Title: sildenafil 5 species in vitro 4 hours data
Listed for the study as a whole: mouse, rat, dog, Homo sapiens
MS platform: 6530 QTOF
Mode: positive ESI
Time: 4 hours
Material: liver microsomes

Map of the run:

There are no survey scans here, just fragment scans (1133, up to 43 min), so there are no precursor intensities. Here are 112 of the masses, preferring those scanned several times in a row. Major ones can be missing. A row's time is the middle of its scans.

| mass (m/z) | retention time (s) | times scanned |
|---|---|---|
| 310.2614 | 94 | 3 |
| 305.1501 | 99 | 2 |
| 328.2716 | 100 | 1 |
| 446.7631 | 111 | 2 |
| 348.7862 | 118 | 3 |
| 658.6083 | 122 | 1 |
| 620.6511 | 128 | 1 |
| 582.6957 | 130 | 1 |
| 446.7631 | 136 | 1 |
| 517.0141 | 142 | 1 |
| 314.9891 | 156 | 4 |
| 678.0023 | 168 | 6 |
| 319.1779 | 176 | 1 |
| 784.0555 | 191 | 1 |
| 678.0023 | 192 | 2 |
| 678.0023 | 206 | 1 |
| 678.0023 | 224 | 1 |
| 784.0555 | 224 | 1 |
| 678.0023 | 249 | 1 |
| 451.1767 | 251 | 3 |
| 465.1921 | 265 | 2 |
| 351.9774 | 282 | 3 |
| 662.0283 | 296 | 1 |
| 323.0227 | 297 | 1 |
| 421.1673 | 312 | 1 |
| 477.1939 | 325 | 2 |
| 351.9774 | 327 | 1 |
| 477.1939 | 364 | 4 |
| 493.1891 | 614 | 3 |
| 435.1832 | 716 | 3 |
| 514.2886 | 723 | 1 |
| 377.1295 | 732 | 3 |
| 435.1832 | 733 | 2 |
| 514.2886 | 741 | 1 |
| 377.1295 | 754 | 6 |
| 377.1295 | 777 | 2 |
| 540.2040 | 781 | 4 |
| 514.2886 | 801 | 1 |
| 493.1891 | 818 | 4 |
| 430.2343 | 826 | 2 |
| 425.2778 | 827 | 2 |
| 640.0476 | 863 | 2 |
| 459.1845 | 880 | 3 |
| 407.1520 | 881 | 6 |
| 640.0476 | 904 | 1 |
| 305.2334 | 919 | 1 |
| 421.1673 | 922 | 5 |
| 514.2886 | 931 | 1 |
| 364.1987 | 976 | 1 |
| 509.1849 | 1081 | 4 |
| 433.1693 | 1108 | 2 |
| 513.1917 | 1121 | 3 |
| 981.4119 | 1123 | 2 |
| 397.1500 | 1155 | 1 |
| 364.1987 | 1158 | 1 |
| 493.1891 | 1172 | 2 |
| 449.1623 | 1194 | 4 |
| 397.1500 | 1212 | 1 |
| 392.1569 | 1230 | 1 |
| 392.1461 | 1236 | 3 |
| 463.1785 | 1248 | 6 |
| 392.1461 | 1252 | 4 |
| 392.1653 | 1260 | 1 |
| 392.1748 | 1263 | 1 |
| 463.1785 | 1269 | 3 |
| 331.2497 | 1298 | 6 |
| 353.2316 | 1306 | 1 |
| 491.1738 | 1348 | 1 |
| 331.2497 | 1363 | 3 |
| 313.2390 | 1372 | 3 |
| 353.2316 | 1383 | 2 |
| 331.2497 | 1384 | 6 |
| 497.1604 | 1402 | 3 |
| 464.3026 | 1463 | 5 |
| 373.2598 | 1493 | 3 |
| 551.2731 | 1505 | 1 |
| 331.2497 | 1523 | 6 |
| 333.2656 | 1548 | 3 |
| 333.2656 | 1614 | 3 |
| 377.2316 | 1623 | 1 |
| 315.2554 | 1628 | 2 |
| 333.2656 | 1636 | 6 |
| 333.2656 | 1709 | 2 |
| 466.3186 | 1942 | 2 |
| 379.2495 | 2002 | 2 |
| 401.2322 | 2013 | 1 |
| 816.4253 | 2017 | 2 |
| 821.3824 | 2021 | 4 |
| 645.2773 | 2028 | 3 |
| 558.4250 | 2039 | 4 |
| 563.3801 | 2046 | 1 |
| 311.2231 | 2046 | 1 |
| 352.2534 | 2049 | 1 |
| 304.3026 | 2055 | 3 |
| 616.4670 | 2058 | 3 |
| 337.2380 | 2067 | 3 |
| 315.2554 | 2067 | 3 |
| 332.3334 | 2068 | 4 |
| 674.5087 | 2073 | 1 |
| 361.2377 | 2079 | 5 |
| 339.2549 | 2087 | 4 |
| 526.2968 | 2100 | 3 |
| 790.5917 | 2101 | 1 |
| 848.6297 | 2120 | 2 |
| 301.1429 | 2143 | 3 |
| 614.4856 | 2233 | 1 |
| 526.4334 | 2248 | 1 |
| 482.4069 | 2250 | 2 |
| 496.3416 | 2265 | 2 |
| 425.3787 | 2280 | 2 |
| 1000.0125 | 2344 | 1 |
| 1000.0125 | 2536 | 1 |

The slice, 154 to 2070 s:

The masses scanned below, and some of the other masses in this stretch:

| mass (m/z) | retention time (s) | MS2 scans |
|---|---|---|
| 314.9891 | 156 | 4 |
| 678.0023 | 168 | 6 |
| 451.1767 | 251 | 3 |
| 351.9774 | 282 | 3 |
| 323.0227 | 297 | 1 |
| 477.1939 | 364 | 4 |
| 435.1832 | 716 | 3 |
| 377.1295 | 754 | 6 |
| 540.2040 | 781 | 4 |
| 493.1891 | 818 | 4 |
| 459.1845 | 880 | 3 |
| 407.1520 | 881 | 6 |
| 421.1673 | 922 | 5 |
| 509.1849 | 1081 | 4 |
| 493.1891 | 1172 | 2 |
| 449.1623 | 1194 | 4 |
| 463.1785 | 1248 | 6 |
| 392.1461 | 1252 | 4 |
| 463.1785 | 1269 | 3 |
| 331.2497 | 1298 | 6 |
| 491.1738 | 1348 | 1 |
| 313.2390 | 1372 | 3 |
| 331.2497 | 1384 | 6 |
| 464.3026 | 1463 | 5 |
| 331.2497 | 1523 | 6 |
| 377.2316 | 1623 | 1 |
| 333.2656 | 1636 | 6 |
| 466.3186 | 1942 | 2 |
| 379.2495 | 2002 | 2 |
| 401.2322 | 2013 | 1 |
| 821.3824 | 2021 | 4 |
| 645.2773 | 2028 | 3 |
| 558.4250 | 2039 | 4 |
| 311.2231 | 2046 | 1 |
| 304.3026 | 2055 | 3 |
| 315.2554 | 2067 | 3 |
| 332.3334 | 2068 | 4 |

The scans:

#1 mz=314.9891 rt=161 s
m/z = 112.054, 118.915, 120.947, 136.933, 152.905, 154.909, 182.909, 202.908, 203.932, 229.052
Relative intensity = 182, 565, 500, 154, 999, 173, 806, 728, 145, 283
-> Reads as inorganic or metal-containing ion.

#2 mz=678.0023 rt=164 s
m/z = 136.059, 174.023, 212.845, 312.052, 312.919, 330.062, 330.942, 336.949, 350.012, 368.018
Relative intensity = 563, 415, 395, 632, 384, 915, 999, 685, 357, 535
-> Ion formula probably C15H24KN5O17P3+.
Fragment ions:
336.949 = C4H12KO11P2+

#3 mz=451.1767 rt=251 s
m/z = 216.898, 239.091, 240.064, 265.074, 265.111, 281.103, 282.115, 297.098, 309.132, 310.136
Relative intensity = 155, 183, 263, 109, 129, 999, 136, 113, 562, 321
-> Ion formula probably C19H27N6O5S+.
Candidates for C19H26N6O5S [M+H]+, with the chance of each:
0.05 CCOc1ccc(S(=O)(=O)NCCN)cc1-c1nn2c(C(O)CC)nc(C)c2c(=O)[nH]1 (in silico)
0.04 CCCc1nc(CO)c2c(=O)[nH]c(-c3cc(S(=O)(=O)NCCN)ccc3OCC)nn12 (in silico)
0.04 CCOc1ccc(S(=O)(=O)NCCN)cc1-c1nc2c(CC(C)O)nn(C)c2c(=O)[nH]1
0.87 not listed
Fragment ions:
310.136 = C15H22N2O3S+•
309.132 = C12H17N6O4+
281.103 = C12H15N3O5+•
265.111 = C11H21O5S+

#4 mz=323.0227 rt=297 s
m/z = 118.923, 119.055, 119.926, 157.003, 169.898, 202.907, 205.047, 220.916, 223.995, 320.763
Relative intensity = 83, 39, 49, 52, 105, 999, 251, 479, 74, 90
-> Reads as inorganic or metal-containing ion.

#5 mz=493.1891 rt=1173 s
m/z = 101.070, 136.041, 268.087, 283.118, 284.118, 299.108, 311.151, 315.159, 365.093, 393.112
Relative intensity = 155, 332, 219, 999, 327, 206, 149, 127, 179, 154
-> Likely formula C21H28N6O6S ([M+H]+, ion C21H29N6O6S+). A better scan would help confirm this.
Fragment ions:
393.112 = C18H21N2O6S+
365.093 = C15H17N4O5S+
284.118 = C10H22NO6S+
283.118 = C12H17N3O5+•

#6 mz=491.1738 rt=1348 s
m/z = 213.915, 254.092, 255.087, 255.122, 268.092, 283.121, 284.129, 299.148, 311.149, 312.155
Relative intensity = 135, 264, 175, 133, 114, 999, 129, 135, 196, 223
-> Ion formula probably C21H27N6O6S+. A better scan would help confirm this.
Fragment ions:
311.149 = C14H21N3O5+•

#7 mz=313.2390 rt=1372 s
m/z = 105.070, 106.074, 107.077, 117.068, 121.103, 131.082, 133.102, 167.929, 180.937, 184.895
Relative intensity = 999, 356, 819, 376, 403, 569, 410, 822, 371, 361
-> Ion formula probably C18H33O4+. A better scan would help confirm this. Much of the strong signal is not assigned to this ion.

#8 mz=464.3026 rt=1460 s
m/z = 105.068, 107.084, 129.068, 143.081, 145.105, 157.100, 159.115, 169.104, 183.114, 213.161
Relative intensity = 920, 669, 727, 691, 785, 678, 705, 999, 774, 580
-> Ion formula probably C26H42NO6+. A better scan would help confirm this. Much of the strong signal is not assigned to this ion.

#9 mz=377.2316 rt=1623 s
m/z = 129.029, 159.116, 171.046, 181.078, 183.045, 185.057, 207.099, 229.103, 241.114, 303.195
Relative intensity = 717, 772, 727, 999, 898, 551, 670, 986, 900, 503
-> Ion formula C20H34NaO5+; adduct and structure open. This ion alone may not settle the call. Much of the strong signal is not assigned to this ion.

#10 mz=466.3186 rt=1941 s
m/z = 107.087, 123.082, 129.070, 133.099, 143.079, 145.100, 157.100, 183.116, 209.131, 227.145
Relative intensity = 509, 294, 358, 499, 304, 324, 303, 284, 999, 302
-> Ion formula probably C26H44NO6+.

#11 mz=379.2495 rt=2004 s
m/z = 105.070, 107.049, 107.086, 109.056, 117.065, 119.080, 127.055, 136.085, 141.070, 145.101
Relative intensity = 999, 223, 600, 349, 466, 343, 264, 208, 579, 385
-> Ion formula probably C22H35O5+.
Fragment ions:
141.070 = C11H9+
127.055 = C10H7+
107.086 = C8H11+
107.049 = C7H7O+
105.070 = C8H9+

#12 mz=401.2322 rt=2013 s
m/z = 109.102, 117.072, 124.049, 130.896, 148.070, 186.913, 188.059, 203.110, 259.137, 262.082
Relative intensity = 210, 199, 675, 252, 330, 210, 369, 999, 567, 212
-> Ion formula probably C22H34NaO5+. This ion alone may not settle the call. Much of the strong signal is not assigned to this ion.

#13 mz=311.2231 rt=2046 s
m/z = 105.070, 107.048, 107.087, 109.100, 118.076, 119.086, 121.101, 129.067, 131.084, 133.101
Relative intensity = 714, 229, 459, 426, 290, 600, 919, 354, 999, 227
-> Ion formula probably C18H31O4+. Much of the strong signal is not assigned to this ion.

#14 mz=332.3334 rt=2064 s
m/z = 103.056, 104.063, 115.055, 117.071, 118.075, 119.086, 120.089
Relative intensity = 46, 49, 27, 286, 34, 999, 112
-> [M]+ of C23H42N; a weak lead is dodecyl-[(4-ethylphenyl)methyl]-dimethylazanium, CCCCCCCCCCCC[N+](C)(C)Cc1ccc(CC)cc1 or something close to it.
Fragment ions:
119.086 = C9H11+
117.071 = C9H9+

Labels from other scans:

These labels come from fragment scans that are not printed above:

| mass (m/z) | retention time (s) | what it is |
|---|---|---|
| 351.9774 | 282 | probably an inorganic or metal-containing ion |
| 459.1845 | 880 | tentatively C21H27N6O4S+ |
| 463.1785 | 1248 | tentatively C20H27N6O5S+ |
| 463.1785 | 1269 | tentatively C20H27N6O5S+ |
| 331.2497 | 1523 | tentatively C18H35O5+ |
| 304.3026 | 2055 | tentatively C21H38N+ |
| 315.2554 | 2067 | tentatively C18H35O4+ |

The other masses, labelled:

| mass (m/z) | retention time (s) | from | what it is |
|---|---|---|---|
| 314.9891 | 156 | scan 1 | probably an inorganic or metal-containing ion |
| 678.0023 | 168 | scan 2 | tentatively C15H24KN5O17P3+ |
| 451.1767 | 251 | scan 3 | tentatively C19H27N6O5S+ |
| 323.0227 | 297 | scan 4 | probably an inorganic or metal-containing ion |
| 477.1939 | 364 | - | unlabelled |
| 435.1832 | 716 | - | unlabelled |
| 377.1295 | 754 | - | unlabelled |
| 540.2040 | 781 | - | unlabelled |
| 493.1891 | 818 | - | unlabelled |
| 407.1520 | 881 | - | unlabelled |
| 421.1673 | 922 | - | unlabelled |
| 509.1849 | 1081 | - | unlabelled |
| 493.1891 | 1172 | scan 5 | probably C21H28N6O6S [M+H]+ |
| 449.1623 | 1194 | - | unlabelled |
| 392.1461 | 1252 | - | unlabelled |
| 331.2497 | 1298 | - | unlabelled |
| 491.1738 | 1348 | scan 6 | tentatively C21H27N6O6S+ |
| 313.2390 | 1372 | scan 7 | tentatively C18H33O4+ (the spectrum may be mixed) |
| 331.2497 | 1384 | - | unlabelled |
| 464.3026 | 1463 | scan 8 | tentatively C26H42NO6+ (the spectrum may be mixed) |
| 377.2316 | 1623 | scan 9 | probably C20H34NaO5+ (the spectrum may be mixed) |
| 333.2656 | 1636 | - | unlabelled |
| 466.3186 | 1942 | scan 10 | tentatively C26H44NO6+ |
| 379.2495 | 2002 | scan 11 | tentatively C22H35O5+ |
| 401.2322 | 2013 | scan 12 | tentatively C22H34NaO5+ (the spectrum may be mixed) |
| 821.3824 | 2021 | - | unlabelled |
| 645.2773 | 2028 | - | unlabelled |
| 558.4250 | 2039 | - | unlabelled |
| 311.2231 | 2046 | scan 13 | tentatively C18H31O4+ (the spectrum may be mixed) |
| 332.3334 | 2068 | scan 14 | tentatively dodecyl-[(4-ethylphenyl)methyl]-dimethylazanium or an isomer, C23H42N [M]+, usually a lab contaminant |